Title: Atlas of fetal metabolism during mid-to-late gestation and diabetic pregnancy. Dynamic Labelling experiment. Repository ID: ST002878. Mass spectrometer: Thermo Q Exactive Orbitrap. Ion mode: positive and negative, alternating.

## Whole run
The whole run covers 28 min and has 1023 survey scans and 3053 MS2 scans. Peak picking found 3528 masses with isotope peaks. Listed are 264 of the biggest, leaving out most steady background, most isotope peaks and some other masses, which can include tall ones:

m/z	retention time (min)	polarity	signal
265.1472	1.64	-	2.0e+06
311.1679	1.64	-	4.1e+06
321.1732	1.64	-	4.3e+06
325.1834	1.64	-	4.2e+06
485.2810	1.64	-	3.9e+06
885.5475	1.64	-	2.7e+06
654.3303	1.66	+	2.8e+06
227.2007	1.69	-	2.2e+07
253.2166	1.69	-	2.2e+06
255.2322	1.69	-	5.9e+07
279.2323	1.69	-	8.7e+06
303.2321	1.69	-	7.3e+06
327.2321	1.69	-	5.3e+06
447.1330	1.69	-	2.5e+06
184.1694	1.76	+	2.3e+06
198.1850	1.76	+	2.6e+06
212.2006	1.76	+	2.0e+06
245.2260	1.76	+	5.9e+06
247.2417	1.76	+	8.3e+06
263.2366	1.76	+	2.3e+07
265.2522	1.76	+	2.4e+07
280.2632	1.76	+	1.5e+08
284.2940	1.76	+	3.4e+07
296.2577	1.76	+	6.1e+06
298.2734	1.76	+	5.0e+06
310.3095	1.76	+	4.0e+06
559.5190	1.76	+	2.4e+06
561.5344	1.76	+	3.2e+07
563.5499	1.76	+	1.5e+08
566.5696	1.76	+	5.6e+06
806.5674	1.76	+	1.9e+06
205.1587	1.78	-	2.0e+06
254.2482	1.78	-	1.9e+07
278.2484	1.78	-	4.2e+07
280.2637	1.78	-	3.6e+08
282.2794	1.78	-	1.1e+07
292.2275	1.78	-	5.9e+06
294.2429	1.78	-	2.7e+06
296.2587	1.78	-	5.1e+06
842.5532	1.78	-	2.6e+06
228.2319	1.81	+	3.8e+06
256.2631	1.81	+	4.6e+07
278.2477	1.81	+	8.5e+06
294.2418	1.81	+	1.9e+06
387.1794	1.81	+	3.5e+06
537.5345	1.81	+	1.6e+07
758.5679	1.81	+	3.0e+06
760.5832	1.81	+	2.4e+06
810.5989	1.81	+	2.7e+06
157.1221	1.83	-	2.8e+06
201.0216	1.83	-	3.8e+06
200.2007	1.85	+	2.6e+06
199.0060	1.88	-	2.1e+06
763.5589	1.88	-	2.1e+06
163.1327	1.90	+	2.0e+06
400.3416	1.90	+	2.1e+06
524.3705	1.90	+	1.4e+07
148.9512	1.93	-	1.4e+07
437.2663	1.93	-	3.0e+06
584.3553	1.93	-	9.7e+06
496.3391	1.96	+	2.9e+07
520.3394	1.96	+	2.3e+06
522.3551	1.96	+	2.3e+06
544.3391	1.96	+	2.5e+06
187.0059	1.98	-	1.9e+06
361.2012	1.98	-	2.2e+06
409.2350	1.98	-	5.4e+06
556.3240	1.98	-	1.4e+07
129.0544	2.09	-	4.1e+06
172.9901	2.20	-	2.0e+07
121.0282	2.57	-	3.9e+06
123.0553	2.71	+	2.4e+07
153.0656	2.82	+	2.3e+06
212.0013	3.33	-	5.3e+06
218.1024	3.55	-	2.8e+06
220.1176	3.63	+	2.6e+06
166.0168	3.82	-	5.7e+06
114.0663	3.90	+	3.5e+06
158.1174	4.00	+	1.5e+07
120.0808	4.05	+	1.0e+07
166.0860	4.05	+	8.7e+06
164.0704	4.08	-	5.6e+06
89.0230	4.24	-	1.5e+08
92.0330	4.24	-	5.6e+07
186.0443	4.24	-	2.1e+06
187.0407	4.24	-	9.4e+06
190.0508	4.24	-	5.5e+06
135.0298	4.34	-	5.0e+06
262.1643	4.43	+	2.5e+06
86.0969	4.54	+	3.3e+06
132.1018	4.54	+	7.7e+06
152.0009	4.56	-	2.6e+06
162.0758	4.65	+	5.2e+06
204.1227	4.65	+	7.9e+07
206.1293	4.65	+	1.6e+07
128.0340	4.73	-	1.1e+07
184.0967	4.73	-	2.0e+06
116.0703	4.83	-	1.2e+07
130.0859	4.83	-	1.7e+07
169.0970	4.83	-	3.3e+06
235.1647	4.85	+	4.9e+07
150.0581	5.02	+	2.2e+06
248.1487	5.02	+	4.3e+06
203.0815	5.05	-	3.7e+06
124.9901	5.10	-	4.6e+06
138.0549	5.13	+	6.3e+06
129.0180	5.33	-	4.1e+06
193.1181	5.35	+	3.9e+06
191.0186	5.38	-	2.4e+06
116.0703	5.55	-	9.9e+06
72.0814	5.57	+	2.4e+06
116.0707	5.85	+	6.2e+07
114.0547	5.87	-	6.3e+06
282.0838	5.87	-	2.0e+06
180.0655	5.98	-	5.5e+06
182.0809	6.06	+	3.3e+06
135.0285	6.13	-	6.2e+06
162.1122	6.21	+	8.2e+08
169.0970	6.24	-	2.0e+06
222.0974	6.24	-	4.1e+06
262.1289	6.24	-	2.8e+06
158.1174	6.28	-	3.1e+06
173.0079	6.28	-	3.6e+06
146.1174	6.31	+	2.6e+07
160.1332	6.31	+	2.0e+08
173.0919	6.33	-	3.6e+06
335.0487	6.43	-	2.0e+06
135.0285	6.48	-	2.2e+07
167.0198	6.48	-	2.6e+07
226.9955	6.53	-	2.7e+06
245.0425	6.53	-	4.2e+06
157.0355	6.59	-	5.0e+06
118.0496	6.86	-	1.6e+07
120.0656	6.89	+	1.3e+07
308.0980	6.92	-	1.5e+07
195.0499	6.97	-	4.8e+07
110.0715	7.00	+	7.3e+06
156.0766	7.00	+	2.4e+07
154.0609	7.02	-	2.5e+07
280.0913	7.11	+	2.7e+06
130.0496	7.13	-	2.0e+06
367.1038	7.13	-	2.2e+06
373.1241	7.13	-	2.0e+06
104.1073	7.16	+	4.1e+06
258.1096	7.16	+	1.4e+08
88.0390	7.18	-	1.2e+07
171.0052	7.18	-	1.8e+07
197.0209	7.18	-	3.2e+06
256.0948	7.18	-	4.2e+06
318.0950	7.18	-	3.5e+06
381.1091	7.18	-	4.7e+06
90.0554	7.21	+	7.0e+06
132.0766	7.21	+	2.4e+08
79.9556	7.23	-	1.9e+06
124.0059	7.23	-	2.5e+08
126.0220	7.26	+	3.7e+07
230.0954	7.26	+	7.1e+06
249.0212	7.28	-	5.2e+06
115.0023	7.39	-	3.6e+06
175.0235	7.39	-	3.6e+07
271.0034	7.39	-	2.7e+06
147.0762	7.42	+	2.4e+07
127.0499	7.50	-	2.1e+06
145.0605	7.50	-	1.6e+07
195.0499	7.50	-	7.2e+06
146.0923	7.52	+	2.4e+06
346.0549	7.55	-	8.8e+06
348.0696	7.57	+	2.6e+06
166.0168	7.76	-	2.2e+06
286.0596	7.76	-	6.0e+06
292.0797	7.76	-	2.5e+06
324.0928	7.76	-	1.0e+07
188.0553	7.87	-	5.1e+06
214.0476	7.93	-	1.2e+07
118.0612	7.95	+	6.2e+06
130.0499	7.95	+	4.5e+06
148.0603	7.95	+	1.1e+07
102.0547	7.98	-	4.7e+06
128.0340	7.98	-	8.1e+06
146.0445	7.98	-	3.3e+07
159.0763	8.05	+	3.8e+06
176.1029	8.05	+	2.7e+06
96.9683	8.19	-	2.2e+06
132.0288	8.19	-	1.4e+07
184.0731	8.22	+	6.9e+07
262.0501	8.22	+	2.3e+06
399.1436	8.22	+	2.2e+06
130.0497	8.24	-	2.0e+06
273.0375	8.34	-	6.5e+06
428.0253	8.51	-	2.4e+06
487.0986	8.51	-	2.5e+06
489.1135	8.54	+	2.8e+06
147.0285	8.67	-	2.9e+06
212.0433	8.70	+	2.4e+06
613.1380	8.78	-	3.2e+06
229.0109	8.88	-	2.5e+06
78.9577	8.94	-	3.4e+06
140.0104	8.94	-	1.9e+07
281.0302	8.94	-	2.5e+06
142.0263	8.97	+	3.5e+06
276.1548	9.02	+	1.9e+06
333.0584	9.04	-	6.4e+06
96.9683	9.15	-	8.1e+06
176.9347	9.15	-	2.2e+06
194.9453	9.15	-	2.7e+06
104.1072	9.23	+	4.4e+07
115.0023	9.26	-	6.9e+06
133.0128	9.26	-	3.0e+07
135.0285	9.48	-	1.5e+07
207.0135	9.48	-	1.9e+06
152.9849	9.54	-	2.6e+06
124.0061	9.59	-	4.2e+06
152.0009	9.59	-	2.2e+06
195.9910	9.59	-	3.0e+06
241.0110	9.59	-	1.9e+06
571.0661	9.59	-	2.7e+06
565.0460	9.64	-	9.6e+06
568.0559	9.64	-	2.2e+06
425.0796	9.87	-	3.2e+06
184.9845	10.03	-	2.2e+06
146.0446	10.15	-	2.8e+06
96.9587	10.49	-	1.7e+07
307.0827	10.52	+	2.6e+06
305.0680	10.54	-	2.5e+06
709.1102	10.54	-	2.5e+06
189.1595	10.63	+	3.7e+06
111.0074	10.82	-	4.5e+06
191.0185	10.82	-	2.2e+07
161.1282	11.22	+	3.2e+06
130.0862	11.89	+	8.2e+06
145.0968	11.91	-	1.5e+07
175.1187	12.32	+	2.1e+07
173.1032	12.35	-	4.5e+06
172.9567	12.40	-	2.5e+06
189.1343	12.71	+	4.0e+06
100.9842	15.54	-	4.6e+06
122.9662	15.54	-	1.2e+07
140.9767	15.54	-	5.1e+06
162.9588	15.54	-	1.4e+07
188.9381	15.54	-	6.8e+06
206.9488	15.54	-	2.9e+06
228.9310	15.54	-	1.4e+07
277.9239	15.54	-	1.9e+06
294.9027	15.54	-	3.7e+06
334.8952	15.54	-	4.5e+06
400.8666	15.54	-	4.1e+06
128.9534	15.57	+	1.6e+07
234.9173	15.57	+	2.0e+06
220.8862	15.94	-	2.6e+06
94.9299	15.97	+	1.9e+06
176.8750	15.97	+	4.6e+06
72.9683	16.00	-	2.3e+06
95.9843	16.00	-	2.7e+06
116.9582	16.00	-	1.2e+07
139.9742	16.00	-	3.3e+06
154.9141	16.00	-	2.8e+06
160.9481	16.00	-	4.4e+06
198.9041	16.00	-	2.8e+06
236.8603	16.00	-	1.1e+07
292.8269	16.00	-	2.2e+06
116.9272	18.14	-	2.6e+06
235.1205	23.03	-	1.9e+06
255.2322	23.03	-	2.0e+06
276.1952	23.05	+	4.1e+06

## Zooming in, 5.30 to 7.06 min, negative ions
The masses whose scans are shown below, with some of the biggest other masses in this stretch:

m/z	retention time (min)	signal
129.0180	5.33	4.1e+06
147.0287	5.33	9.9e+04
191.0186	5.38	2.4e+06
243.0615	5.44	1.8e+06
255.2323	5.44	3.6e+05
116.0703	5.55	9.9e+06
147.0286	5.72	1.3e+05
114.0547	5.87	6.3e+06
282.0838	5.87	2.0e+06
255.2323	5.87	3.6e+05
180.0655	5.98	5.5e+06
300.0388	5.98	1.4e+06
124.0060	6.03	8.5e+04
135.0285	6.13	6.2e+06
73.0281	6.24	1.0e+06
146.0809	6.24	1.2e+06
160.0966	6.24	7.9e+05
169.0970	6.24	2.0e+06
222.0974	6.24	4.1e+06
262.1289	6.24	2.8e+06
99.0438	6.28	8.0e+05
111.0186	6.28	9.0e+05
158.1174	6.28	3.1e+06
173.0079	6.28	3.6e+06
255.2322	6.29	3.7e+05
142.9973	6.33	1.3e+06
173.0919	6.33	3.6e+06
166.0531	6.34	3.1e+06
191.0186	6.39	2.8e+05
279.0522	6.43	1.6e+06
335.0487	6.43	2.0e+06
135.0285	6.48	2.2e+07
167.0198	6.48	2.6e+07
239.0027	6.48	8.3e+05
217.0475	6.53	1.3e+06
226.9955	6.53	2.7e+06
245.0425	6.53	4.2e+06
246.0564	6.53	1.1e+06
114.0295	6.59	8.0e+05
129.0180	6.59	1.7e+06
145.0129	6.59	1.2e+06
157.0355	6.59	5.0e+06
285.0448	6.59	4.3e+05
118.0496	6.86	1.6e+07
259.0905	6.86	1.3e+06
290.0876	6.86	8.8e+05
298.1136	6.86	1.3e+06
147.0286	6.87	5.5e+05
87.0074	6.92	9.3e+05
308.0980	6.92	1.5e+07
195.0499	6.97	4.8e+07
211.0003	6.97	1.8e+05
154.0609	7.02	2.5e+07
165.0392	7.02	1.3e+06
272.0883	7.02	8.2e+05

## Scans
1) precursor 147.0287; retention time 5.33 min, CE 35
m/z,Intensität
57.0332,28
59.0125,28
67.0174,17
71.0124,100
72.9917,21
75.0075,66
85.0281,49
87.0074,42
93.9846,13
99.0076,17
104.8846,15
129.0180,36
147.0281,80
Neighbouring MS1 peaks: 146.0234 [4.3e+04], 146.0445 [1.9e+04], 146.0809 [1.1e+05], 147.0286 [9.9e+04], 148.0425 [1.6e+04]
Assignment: Losses from the precursor: H2O to 129.0180, C2H4O2 to 87.0074. No formula scored well. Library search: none.

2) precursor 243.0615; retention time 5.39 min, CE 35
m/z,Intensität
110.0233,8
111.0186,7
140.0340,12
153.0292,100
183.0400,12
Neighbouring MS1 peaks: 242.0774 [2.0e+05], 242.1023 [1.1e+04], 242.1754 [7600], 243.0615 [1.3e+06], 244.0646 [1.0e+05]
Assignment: Losses from the precursor: C2H4O2 to 183.0400. Composition C9H11N2O6-; not identified further.

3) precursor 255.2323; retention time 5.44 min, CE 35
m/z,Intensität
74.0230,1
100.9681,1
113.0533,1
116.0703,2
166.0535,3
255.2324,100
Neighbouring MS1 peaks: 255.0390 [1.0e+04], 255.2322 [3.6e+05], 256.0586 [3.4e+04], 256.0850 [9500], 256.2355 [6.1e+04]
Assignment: Composition C16H31O2-; not identified further.

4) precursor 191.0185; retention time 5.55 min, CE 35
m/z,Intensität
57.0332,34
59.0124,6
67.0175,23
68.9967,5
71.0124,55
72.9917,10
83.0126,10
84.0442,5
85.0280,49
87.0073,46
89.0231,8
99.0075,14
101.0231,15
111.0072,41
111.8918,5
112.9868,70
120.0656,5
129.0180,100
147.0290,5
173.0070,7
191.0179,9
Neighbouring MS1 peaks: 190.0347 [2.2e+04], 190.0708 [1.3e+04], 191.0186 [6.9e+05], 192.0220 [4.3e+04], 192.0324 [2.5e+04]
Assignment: Composition C6H7O7-; not identified further. This scan alone may not settle the call.

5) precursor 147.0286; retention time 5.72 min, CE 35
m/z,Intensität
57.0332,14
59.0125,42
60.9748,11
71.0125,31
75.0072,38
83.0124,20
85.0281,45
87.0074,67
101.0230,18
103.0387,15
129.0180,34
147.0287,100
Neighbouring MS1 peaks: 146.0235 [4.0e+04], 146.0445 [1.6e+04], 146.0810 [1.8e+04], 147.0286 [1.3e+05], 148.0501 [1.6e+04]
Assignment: Losses from the precursor: H2O to 129.0180, CH2O2 to 101.0230, C2H4O2 to 87.0074, CH2O2 + H2O to 83.0124. Composition C5H7O5-; not identified further.

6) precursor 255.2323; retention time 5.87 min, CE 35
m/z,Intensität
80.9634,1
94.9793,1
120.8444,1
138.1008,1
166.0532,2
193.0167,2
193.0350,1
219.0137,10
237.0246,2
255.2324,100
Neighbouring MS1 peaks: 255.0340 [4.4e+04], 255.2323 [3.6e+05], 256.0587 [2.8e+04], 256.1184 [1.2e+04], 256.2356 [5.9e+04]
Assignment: Composition C16H31O2-; not identified further.

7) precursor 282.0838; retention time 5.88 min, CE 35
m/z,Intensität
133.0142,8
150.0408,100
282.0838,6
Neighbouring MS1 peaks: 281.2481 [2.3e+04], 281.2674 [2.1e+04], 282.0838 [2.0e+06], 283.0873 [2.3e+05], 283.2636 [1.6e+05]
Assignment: Likely Guanosine, Nc1nc2c(ncn2C2OC(CO)C(O)C2O)c(=O)[nH]1 or a close isomer (C10H13N5O5, [M-H]-). Confidence 0.77.
Candidates for C10H13N5O5 [M-H]-, with the chance of each:
  Guanosine, Nc1nc2c(ncn2C2OC(CO)C(O)C2O)c(=O)[nH]1 0.26
  Nc1nc2c(ncn2C2(O)COC(CO)C2O)c(=O)[nH]1 0.04
  something else 0.70

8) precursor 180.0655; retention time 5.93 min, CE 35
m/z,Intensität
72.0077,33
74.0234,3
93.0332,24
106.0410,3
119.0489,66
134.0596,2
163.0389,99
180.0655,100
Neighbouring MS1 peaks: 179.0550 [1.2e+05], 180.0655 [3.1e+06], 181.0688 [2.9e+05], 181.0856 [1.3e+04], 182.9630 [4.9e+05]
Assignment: Losses from the precursor: NH3 to 163.0389. Best ion formula, uncertain: C9H10NO3-. This spectrum alone may not be enough to confirm it.

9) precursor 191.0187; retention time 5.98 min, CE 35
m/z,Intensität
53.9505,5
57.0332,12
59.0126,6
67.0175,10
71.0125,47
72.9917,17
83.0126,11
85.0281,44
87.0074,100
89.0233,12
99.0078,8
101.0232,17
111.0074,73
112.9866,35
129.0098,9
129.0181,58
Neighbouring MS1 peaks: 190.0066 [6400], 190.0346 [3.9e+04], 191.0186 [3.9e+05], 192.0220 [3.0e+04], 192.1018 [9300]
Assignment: Ion C6H7O7-, likely [M-H]- of C6H8O7; structure open.

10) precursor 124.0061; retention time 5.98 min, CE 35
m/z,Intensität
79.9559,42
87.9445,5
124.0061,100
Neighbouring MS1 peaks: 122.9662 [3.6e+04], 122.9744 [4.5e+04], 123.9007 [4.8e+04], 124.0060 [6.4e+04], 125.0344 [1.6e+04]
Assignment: Likely inorganic or metal-containing ion. This scan alone may not settle the call. Confidence 0.78. The spectrum may be mixed.

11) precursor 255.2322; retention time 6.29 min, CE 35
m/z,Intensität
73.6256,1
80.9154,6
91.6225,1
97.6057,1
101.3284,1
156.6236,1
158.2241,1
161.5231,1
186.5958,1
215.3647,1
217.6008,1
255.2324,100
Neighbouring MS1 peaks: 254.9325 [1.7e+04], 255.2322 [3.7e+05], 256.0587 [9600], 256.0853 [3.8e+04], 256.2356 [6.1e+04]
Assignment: Best ion formula, uncertain: C16H31O2-. This scan alone may not settle the call.

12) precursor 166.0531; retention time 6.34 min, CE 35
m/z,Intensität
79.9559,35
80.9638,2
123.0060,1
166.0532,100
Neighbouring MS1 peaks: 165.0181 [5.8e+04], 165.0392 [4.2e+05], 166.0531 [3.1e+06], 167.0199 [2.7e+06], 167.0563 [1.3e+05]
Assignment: Likely inorganic or metal-containing ion. This scan alone may not settle the call. Confidence 0.78.

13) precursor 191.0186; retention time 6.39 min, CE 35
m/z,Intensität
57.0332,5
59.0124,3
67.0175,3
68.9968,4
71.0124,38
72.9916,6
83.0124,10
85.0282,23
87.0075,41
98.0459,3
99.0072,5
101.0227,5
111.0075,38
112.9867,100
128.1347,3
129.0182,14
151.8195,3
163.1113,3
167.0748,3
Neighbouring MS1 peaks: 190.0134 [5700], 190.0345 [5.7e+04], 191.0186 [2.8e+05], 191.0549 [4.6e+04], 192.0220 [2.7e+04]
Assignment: Best ion formula, uncertain: C6H7O7-. Another ion of the same compound would help confirm this.

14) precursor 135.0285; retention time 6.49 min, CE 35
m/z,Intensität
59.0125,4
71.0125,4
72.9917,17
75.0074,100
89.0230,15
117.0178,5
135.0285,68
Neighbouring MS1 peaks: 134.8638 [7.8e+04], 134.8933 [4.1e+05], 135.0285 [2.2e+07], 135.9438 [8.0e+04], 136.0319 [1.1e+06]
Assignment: Losses from the precursor: CH2O2 to 89.0230, C2H4O2 to 75.0074. No formula scored well. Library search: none.

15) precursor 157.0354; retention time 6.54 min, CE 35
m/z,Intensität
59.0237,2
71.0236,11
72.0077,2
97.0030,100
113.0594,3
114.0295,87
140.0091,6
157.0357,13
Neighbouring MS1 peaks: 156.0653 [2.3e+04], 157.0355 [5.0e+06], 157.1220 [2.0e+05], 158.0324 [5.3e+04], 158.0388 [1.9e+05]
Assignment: Losses from the precursor: HNCO to 114.0295. Best ion formula, uncertain: C4H5N4O3-. This spectrum alone may not be enough to confirm it.

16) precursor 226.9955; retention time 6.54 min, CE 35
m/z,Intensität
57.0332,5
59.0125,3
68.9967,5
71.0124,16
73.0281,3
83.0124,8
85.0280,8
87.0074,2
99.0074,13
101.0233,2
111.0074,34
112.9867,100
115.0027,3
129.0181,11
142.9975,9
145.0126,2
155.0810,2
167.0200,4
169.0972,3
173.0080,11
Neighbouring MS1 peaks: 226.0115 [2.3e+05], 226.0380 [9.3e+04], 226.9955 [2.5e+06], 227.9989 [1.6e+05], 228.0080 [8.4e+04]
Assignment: Best ion formula, uncertain: C6H8ClO7-. This scan alone may not settle the call.

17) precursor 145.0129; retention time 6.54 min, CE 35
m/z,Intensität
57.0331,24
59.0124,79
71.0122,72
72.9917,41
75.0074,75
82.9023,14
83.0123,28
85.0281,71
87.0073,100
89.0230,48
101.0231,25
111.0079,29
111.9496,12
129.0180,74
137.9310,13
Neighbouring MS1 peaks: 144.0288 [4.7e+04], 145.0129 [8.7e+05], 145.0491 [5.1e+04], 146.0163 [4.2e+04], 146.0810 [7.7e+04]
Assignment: Losses from the precursor: CO2 to 101.0231, C2H2O3 to 71.0122, C3H2O3 to 59.0124. No formula scored well. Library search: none.

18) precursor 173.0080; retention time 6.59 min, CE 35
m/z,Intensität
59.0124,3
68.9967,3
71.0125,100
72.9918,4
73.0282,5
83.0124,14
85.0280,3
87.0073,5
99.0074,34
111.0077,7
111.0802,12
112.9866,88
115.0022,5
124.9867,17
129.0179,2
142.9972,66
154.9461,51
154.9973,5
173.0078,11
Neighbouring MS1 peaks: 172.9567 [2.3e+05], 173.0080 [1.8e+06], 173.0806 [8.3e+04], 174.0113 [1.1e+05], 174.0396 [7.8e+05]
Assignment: Losses from the precursor: CH2O to 142.9972, C2H4O2 to 112.9866, C2H2O3 to 99.0074. Composition C6H5O6-; not identified further. This scan alone may not settle the call.

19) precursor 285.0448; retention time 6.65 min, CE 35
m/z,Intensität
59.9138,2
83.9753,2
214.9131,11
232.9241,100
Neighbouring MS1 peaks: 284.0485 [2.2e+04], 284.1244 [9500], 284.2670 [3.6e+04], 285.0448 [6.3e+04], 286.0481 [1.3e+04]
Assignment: Likely inorganic or metal-containing ion. Confidence 0.65.

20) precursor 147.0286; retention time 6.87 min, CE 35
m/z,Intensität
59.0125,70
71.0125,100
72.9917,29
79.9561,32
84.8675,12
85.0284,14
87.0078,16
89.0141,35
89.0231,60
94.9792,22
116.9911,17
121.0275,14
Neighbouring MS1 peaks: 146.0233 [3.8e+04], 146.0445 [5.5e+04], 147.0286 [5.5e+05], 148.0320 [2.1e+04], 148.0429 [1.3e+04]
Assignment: Losses from the precursor: C2H4O2 to 87.0078. Best ion formula, uncertain: C5H7O5-.

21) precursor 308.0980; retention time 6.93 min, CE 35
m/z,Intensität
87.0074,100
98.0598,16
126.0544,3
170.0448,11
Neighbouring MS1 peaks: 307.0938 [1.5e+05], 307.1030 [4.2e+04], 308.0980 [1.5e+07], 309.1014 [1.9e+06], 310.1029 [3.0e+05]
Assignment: Composition C11H18NO9-; not identified further. Another ion of the same compound would help confirm this.

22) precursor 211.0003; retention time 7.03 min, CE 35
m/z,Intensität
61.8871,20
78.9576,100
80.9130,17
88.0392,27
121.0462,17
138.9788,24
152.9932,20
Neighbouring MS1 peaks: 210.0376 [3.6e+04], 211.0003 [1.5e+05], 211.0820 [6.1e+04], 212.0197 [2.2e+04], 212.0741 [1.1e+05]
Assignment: Losses from the precursor: C5H8O4 to 78.9576. Best ion formula, uncertain: C6H8ClO6-. Another ion of the same compound would help confirm this. Some main peaks are unassigned, so the spectrum may be mixed.

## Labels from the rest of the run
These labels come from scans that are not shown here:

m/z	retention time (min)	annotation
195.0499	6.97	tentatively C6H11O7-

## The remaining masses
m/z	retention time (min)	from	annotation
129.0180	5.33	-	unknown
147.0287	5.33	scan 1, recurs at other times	unknown (perhaps background, or a peak's tail)
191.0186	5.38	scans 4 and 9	probably C6H8O7 [M-H]-
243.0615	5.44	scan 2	probably C9H11N2O6-
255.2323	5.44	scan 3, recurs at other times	probably C16H31O2- (perhaps background, or a peak's tail)
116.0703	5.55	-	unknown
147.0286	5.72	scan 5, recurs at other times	probably C5H7O5- (perhaps background, or a peak's tail)
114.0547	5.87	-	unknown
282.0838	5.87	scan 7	likely Guanosine or an isomer, C10H13N5O5 [M-H]-
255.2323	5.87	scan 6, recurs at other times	probably C16H31O2- (perhaps background, or a peak's tail)
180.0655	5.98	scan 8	tentatively C9H10NO3-
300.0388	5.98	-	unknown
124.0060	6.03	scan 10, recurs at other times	probably an inorganic or metal-containing ion (perhaps background, or a peak's tail)
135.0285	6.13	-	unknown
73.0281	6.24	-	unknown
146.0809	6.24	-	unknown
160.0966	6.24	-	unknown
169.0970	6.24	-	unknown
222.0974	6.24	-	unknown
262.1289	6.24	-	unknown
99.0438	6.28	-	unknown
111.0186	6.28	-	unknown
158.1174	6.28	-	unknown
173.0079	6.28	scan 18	probably C6H5O6-
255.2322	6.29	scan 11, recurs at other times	tentatively C16H31O2- (perhaps background, or a peak's tail)
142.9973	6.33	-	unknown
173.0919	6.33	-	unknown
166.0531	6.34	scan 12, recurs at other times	probably an inorganic or metal-containing ion (perhaps background, or a peak's tail)
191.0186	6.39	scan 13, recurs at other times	tentatively C6H7O7- (perhaps background, or a peak's tail)
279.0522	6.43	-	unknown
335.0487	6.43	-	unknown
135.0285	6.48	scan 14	unknown
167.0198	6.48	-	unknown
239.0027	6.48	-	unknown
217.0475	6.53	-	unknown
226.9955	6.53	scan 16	tentatively C6H8ClO7-
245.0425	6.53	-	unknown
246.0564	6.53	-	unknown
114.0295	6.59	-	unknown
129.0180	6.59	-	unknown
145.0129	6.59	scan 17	unknown
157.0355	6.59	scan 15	tentatively C4H5N4O3-
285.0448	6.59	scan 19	probably an inorganic or metal-containing ion
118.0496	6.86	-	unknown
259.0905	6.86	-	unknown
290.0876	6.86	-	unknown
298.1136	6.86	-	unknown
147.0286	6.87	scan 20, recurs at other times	tentatively C5H7O5- (perhaps background, or a peak's tail)
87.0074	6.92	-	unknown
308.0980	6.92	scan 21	probably C11H18NO9-
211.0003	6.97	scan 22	tentatively C6H8ClO6- (the spectrum may be mixed)
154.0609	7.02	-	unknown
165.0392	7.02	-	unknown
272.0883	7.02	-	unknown